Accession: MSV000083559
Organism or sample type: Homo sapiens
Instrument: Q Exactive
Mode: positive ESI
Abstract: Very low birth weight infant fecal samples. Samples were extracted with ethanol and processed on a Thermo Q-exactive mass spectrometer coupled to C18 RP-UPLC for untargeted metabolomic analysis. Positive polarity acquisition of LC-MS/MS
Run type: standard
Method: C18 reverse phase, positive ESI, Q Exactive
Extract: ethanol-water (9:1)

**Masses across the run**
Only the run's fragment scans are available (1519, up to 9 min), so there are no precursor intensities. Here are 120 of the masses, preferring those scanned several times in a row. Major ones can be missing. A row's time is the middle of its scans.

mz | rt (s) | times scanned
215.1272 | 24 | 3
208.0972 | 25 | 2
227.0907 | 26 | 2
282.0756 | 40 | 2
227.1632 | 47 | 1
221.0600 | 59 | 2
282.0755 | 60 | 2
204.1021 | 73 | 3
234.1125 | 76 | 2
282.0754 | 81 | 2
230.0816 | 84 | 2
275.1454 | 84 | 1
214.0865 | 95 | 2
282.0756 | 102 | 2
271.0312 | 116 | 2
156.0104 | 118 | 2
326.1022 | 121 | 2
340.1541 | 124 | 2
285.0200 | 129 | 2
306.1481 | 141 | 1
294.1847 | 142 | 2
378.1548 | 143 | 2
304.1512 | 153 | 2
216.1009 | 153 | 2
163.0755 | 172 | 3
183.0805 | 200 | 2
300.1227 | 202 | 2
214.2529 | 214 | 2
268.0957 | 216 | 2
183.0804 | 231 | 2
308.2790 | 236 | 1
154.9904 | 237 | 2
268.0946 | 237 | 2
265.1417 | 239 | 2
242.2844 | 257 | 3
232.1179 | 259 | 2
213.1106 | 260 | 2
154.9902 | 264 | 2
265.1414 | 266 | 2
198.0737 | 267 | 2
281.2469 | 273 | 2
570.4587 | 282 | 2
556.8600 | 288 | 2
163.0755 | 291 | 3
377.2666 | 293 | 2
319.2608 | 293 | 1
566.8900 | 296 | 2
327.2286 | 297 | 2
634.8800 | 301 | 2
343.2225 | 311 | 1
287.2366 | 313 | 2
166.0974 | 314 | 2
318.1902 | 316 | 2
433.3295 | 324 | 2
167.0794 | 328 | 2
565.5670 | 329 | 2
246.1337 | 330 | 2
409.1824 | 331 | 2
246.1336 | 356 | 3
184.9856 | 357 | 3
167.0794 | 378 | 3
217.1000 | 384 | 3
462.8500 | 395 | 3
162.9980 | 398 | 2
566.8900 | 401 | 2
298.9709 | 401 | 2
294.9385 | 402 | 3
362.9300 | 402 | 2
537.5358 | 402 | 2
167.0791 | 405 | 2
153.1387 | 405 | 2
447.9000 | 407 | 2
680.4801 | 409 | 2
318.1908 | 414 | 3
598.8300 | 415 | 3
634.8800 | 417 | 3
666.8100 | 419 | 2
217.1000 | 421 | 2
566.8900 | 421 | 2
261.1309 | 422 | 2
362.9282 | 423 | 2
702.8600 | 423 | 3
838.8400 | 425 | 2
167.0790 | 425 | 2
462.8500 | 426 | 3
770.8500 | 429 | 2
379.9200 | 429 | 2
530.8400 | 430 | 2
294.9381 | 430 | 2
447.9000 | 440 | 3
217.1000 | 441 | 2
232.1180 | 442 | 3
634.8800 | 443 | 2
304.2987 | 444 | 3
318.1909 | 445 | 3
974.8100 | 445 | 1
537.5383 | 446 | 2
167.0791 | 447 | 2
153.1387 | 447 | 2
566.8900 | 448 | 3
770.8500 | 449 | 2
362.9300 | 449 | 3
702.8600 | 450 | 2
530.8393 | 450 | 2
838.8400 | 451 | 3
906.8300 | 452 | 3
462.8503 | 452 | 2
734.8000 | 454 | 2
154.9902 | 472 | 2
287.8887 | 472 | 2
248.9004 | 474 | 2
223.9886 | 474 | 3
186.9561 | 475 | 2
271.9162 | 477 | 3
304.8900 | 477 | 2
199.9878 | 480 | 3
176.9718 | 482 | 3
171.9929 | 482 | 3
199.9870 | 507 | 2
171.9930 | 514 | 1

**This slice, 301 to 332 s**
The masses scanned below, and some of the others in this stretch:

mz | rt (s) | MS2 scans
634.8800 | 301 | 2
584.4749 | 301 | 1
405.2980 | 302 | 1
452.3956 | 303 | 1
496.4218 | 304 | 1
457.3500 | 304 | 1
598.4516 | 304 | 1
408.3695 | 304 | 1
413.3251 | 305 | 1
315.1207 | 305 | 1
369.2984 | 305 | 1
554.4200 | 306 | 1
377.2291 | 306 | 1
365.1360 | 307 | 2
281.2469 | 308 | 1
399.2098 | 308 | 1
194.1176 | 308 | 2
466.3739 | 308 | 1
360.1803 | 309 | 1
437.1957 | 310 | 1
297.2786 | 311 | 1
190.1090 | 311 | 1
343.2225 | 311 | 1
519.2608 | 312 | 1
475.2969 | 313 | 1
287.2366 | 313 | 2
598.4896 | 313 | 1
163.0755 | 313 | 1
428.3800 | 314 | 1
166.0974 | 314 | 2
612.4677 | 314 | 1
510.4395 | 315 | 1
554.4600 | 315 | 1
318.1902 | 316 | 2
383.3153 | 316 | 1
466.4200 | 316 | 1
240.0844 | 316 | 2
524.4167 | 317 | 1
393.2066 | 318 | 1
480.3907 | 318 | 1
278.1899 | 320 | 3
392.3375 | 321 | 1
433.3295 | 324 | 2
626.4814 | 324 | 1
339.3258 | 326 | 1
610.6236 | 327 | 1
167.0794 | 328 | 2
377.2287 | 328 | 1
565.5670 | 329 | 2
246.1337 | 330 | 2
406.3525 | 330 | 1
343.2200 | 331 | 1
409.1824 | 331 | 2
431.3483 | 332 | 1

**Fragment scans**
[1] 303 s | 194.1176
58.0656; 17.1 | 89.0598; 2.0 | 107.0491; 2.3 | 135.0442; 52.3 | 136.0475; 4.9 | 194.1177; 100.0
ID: Tentatively (4-carboxyphenyl)methyl-trimethylazanium, C[N+](C)(C)Cc1ccc(C(=O)O)cc1 or a related isomer (C11H16NO2, [M]+). (p = 0.52).
Peak formulas, by exact mass: 58.0656 C3H8N+; 107.0491 C7H7O+ (loss of C4H9NO); 135.0442 C8H7O2+ (loss of C3H9N); 194.1177 C11H16NO2+ (precursor)
Chance of each structure for C11H16NO2 [M]+: (4-carboxyphenyl)methyl-trimethylazanium, C[N+](C)(C)Cc1ccc(C(=O)O)cc1, p=40%; (3-carboxyphenyl)methyl-trimethylazanium, C[N+](C)(C)Cc1cccc(C(=O)O)c1, p=6%; not listed, p=54%

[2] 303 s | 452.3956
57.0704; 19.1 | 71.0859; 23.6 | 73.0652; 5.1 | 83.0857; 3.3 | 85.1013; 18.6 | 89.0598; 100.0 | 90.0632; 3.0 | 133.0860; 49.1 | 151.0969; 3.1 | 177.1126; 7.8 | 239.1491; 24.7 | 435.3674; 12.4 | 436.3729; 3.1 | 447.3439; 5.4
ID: Tentatively CCCCCCCCCCCCCCOCCOCCOCCOCCOCCO or a related isomer (C24H50O6, [M+NH4]+). (p = 0.55).
Peak formulas, by exact mass: 57.0704 C4H9+; 71.0859 C5H11+; 73.0652 C4H9O+; 85.1013 C6H13+; 239.1491 C10H23O6+; 435.3674 C24H51O6+ (loss of NH3)

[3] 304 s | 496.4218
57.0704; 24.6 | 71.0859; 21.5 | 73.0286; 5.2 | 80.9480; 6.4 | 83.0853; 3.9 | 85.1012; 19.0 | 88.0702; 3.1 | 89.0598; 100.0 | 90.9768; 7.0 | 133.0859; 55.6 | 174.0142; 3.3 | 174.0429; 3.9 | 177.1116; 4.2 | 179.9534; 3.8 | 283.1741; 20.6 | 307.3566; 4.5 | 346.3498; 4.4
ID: Tentatively 3,6,9,12,15,18-Hexaoxadotriacontan-1-ol, CCCCCCCCCCCCCCOCCOCCOCCOCCOCCOCCO or a related isomer (C26H54O7, [M+NH4]+). (p = 0.58).
Peak formulas, by exact mass: 57.0704 C4H9+; 71.0859 C5H11+; 73.0286 C3H5O2+; 85.1012 C6H13+; 283.1741 C12H27O7+

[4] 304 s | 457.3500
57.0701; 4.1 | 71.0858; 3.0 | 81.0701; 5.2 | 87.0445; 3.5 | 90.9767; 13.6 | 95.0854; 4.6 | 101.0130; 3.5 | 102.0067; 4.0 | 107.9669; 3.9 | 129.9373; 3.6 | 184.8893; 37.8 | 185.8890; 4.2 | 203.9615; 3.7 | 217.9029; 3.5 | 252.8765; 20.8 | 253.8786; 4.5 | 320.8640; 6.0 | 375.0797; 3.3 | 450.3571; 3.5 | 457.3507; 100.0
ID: Comes out with scan 2, and together they fit one molecule, C24H50O6, as [M+NH4]+ there and [M+Na]+ here. So this ion is probably C24H50NaO6+.

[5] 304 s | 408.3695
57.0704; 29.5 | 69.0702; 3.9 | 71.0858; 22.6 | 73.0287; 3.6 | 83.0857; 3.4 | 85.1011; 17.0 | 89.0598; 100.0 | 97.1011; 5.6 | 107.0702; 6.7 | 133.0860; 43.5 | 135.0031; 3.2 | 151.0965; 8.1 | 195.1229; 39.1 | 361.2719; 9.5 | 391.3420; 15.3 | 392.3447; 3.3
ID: Tentatively 2-[2-[2-(2-tetradecoxyethoxy)ethoxy]ethoxy]ethanol, CCCCCCCCCCCCCCOCCOCCOCCOCCO or a related isomer (C22H46O5, [M+NH4]+). (p = 0.69).
Peak formulas, by exact mass: 57.0704 C4H9+; 71.0858 C5H11+; 85.1011 C6H13+; 97.1011 C7H13+; 107.0702 C4H11O3+; 151.0965 C6H15O4+; 195.1229 C8H19O5+; 391.3420 C22H47O5+ (loss of NH3)

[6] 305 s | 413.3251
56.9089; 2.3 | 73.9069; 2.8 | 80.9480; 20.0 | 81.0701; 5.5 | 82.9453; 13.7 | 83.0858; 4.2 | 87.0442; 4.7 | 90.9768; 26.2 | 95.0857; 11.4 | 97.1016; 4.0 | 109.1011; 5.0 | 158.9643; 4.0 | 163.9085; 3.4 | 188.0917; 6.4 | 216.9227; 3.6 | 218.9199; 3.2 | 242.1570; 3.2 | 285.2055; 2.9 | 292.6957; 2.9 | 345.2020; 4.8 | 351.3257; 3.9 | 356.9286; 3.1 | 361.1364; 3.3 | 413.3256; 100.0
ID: Appears at about the same time as scan 5, and the two masses fit one molecule, C22H46O5, as [M+NH4]+ there and [M+Na]+ here. The ion is then C22H46NaO5+.

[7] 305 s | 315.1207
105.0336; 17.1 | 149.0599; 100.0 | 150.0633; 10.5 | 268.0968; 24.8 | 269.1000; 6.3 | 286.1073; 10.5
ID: Tentative composition C18H19O5+. Another ion of the same compound would help confirm this. (p = 0.63).
Peak formulas, by exact mass: 105.0336 C7H5O+; 149.0599 C9H9O2+

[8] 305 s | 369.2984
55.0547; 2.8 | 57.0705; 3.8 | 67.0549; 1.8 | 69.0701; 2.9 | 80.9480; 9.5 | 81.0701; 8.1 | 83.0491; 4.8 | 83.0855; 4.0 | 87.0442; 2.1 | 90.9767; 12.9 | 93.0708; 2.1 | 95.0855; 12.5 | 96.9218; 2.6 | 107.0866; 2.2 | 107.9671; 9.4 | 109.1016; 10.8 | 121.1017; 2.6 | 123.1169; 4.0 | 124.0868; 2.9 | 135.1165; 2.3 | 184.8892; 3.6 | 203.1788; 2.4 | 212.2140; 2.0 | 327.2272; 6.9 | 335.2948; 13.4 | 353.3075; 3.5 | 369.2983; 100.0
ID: Tentative composition C22H41O4+. A better scan would help confirm this. (p = 0.77).
Peak formulas, by exact mass: 55.0547 C4H7+; 57.0705 C4H9+; 67.0549 C5H7+; 69.0701 C5H9+; 81.0701 C6H9+; 83.0491 C5H7O+; 83.0855 C6H11+; 87.0442 C4H7O2+; 93.0708 C7H9+; 95.0855 C7H11+; 107.0866 C8H11+; 109.1016 C8H13+; 121.1017 C9H13+; 123.1169 C9H15+; 135.1165 C10H15+; 369.2983 C22H41O4+ (precursor)

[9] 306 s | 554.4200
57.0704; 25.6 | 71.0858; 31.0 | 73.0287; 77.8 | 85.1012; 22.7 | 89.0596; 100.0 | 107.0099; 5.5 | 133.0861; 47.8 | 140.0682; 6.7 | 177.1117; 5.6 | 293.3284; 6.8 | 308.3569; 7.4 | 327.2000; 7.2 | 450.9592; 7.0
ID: By mass alone: 89.0596 C4H9O2+, 85.1012 C6H13+, 73.0287 C3H5O2+, 71.0858 C5H11+, 57.0704 C4H9+.

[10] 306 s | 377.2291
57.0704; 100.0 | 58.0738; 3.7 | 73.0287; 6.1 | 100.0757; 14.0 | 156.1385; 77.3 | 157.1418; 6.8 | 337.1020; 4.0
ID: By mass alone: 73.0287 C3H5O2+, 57.0704 C4H9+. Ranked ion formulas (unconfirmed): C17H33N2O7+ 0.17.

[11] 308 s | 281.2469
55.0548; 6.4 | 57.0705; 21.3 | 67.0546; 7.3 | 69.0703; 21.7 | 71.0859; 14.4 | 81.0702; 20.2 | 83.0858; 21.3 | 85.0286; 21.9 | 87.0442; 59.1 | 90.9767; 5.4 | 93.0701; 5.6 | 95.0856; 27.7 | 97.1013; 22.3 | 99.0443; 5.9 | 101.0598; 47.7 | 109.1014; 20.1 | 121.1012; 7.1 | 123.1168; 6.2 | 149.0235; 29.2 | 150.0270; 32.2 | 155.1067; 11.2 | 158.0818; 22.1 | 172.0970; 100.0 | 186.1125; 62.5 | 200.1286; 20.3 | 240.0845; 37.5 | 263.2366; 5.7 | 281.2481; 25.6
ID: Tentative composition C18H33O2+. Another ion of the same compound would help confirm this. (p = 0.55).
Peak formulas, by exact mass: 55.0548 C4H7+; 57.0705 C4H9+; 67.0546 C5H7+; 69.0703 C5H9+; 71.0859 C5H11+; 81.0702 C6H9+; 83.0858 C6H11+; 85.0286 C4H5O2+; 87.0442 C4H7O2+; 93.0701 C7H9+; 95.0856 C7H11+; 97.1013 C7H13+; 99.0443 C5H7O2+; 101.0598 C5H9O2+; 109.1014 C8H13+; 121.1012 C9H13+; 123.1168 C9H15+; 155.1067 C9H15O2+; 263.2366 C18H31O+ (loss of H2O); 281.2481 C18H33O2+ (precursor)

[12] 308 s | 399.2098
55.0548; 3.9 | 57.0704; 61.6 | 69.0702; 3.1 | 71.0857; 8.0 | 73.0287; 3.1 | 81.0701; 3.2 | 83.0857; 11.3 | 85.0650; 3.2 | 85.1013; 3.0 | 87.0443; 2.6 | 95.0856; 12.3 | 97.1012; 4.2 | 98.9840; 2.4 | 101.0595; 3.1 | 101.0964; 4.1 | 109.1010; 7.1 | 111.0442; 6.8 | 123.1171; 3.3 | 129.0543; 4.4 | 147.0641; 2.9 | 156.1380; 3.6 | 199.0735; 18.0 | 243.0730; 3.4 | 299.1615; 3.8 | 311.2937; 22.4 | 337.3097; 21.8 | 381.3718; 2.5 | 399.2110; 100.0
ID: By mass alone: 123.1171 C9H15+, 109.1010 C8H13+, 97.1012 C7H13+, 95.0856 C7H11+, 83.0857 C6H11+, 81.0701 C6H9+, 73.0287 C3H5O2+, 71.0857 C5H11+, 69.0702 C5H9+, 57.0704 C4H9+, 55.0548 C4H7+.

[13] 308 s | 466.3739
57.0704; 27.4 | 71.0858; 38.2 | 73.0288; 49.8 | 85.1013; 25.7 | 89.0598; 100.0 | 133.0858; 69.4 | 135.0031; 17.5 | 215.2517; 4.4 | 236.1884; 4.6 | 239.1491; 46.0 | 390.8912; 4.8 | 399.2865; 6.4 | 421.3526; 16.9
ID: C24H52NO7+; most likely C24H48O7 as [M+NH4]+. No structure assigned. A better scan would help confirm this. (p = 0.91).
Peak formulas, by exact mass: 57.0704 C4H9+; 71.0858 C5H11+; 73.0288 C3H5O2+; 85.1013 C6H13+; 239.1491 C10H23O6+; 421.3526 C23H49O6+ (loss of CH3NO)
Chance of each structure for C24H48O7 [M+NH4]+: CCCCCCCCCCCCCC(=O)OCCOCCOCCOCCOCCO, p=31%; not listed, p=69%

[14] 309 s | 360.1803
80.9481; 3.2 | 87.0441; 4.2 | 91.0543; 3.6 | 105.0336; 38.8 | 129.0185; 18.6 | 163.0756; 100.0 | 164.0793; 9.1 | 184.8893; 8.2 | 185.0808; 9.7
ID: [M+NH4]+ of C20H22O5; best candidate, uncertain: Di(propylene glycol) dibenzoate, CC(COCC(C)OC(=O)c1ccccc1)OC(=O)c1ccccc1. (p = 0.61).
Peak formulas, by exact mass: 87.0441 C4H7O2+; 105.0336 C7H5O+; 129.0185 C5H5O4+; 163.0756 C10H11O2+; 185.0808 C9H13O4+
Chance of each structure for C20H22O5 [M+NH4]+: Di(propylene glycol) dibenzoate, CC(COCC(C)OC(=O)c1ccccc1)OC(=O)c1ccccc1, p=61%; 2-(2-benzoyloxypropoxy)propyl benzoate, CC(COC(=O)c1ccccc1)OCC(C)OC(=O)c1ccccc1, p=14%; 2-(1-benzoyloxypropan-2-yloxy)propyl benzoate, CC(COC(=O)c1ccccc1)OC(C)COC(=O)c1ccccc1, p=6%; 3-(3-benzoyloxypropoxy)propyl benzoate, O=C(OCCCOCCCOC(=O)c1ccccc1)c1ccccc1, p=4%; not listed, p=15%

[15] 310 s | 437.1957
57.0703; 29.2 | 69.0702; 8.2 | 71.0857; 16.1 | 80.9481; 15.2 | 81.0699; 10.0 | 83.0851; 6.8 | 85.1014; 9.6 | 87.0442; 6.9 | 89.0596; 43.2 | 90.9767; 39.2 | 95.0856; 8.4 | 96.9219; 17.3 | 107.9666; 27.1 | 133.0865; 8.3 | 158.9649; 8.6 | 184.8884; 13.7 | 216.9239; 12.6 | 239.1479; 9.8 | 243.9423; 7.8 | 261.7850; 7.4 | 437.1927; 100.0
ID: Tentative composition C26H29O6+. May be an in-source fragment.

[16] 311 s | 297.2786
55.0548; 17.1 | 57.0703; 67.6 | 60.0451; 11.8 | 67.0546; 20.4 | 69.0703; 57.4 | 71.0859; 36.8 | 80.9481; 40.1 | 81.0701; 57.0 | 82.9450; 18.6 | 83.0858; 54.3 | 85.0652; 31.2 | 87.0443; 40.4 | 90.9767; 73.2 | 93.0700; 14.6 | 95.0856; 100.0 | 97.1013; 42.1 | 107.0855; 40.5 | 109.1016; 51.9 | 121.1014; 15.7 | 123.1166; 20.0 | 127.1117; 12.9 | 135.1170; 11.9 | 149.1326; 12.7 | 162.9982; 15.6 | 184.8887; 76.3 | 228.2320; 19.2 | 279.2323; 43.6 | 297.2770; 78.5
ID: C19H37O2+; most likely C19H36O2 as [M+H]+. No structure assigned. (p = 0.77).
Peak formulas, by exact mass: 55.0548 C4H7+; 57.0703 C4H9+; 67.0546 C5H7+; 69.0703 C5H9+; 71.0859 C5H11+; 81.0701 C6H9+; 83.0858 C6H11+; 85.0652 C5H9O+; 87.0443 C4H7O2+; 93.0700 C7H9+; 95.0856 C7H11+; 97.1013 C7H13+; 107.0855 C8H11+; 109.1016 C8H13+; 121.1014 C9H13+; 123.1166 C9H15+; 127.1117 C8H15O+; 135.1170 C10H15+; 149.1326 C11H17+; 297.2770 C19H37O2+ (precursor)

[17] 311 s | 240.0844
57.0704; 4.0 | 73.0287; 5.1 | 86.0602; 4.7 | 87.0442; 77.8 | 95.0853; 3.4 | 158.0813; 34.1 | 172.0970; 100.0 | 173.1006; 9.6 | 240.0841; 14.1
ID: By mass alone: 87.0442 C4H7O2+, 73.0287 C3H5O2+.

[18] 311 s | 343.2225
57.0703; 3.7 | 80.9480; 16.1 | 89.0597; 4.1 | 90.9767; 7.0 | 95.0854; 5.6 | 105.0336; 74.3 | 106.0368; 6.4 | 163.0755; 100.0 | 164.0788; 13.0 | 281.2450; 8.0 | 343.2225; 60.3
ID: By mass alone: 95.0854 C7H11+. Ranked ion formulas (unconfirmed): C17H31N2O5+ 0.23.

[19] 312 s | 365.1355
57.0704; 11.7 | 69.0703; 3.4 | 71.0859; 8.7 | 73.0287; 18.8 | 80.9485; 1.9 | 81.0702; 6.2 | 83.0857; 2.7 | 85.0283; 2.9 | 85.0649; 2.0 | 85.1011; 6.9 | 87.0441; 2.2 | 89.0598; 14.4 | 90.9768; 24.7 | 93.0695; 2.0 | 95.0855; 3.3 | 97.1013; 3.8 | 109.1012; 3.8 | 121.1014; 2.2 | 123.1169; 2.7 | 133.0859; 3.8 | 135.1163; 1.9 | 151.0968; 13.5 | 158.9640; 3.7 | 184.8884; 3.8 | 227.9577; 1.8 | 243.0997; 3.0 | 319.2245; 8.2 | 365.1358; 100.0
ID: Tentative composition C20H22NaO5+. Another ion of the same compound would help confirm this. (p = 0.56).
Peak formulas, by exact mass: 57.0704 C4H9+; 69.0703 C5H9+; 71.0859 C5H11+; 73.0287 C3H5O2+; 81.0702 C6H9+; 83.0857 C6H11+; 85.0283 C4H5O2+; 85.0649 C5H9O+; 85.1011 C6H13+; 87.0441 C4H7O2+; 93.0695 C7H9+; 95.0855 C7H11+; 97.1013 C7H13+; 109.1012 C8H13+; 121.1014 C9H13+; 123.1169 C9H15+; 135.1163 C10H15+; 151.0968 C6H15O4+; 365.1358 C20H22NaO5+ (precursor)

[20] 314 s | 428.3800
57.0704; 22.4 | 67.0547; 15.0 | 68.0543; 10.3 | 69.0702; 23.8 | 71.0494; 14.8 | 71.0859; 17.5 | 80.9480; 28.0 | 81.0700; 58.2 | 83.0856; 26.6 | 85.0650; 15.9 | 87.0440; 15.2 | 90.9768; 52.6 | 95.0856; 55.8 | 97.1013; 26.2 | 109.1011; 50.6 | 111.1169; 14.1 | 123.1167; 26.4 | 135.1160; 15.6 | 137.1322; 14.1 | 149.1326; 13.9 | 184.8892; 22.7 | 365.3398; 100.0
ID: By mass alone: 149.1326 C11H17+, 137.1322 C10H17+, 123.1167 C9H15+, 111.1169 C8H15+, 109.1011 C8H13+, 97.1013 C7H13+, 95.0856 C7H11+, 87.0440 C4H7O2+, 83.0856 C6H11+, 81.0700 C6H9+, 71.0859 C5H11+, 69.0702 C5H9+, 67.0547 C5H7+, 57.0704 C4H9+.

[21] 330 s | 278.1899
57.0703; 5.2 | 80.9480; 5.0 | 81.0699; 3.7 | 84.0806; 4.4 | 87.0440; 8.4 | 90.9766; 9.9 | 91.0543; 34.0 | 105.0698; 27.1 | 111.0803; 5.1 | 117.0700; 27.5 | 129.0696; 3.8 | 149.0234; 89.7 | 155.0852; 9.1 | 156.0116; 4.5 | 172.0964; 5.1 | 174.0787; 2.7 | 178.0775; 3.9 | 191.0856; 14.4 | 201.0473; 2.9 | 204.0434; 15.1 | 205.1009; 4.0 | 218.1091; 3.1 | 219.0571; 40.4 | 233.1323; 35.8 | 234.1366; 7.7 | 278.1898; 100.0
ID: The ion is C20H24N+.

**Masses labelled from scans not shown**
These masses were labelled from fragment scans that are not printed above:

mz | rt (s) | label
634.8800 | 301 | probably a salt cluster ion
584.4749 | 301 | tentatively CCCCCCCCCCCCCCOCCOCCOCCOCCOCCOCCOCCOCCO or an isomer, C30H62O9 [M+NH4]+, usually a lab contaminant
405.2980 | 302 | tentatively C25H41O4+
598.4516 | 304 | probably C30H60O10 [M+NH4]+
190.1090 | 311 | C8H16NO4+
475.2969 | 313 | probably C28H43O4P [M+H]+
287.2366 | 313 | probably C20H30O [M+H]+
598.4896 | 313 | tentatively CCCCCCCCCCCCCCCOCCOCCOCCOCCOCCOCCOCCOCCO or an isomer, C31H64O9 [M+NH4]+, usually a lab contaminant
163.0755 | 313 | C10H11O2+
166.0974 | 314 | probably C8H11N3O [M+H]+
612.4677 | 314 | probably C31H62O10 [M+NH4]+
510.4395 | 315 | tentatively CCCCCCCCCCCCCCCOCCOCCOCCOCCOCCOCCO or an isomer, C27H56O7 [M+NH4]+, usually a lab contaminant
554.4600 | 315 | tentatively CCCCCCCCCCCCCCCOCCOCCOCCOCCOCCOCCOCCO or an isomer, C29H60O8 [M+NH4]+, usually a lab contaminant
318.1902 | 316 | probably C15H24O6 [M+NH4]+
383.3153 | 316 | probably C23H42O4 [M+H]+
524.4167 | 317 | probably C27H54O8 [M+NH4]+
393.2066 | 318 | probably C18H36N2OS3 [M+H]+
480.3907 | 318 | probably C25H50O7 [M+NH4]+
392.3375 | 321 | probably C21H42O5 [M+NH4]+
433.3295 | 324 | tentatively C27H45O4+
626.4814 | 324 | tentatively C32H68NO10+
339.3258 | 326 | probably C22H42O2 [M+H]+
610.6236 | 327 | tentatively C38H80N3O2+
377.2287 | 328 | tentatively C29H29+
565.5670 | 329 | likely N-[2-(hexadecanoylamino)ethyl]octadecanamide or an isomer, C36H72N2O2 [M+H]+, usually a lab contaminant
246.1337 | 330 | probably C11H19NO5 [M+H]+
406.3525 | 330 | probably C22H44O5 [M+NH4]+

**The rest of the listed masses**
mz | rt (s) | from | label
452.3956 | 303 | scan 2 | tentatively CCCCCCCCCCCCCCOCCOCCOCCOCCOCCO or an isomer, C24H50O6 [M+NH4]+, usually a lab contaminant
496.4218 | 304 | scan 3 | tentatively 3,6,9,12,15,18-Hexaoxadotriacontan-1-ol or an isomer, C26H54O7 [M+NH4]+, usually a lab contaminant
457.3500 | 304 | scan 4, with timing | probably [M+Na]+ of the molecule that gives 452.3956 (tentatively CCCCCCCCCCCCCCOCCOCCOCCOCCOCCO or an isomer), usually a lab contaminant
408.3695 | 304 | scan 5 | tentatively 2-[2-[2-(2-tetradecoxyethoxy)ethoxy]ethoxy]ethanol or an isomer, C22H46O5 [M+NH4]+, usually a lab contaminant
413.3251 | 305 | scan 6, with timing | probably [M+Na]+ of the molecule that gives 408.3695 (C22H46O5), usually a lab contaminant
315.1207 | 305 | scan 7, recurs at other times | tentatively C18H19O5+ (perhaps background, or a peak's tail)
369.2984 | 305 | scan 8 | tentatively C22H41O4+
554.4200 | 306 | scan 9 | unassigned
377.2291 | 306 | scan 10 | unassigned
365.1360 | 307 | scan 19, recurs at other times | tentatively C20H22NaO5+ (perhaps background, or a peak's tail)
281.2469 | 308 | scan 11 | tentatively C18H33O2+
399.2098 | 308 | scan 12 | unassigned
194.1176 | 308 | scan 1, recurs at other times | tentatively (4-carboxyphenyl)methyl-trimethylazanium or an isomer, C11H16NO2 [M]+, usually a lab contaminant (perhaps background, or a peak's tail)
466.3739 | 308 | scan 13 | probably C24H48O7 [M+NH4]+
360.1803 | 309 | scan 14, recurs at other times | tentatively Di(propylene glycol) dibenzoate, C20H22O5 [M+NH4]+, usually a lab contaminant (perhaps background, or a peak's tail)
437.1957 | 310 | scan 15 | tentatively C26H29O6+
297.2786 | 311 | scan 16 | probably C19H36O2 [M+H]+
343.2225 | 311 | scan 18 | unassigned
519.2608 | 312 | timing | probably [M+2Na-H]+ of the molecule that gives 475.2969 (C28H43O4P)
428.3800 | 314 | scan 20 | unassigned
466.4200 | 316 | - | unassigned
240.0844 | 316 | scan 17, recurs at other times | unassigned (perhaps background, or a peak's tail)
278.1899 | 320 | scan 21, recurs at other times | probably C20H24N+ (perhaps background, or a peak's tail)
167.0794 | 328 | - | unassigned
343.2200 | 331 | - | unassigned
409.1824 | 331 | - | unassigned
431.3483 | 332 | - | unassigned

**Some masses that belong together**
- At 303 s, 2 masses probably come from one molecule, tentatively CCCCCCCCCCCCCCOCCOCCOCCOCCOCCO or an isomer (C24H50O6), usually a lab contaminant: 452.3956 [M+NH4]+ and 457.3500 [M+Na]+.
- At 304 s, 2 masses probably come from one molecule, tentatively 2-[2-[2-(2-tetradecoxyethoxy)ethoxy]ethoxy]ethanol or an isomer (C22H46O5), usually a lab contaminant: 408.3695 [M+NH4]+ and 413.3251 [M+Na]+.
- At 313 s, 2 masses probably come from one molecule, C28H43O4P: 475.2969 [M+H]+ and 519.2608 [M+2Na-H]+.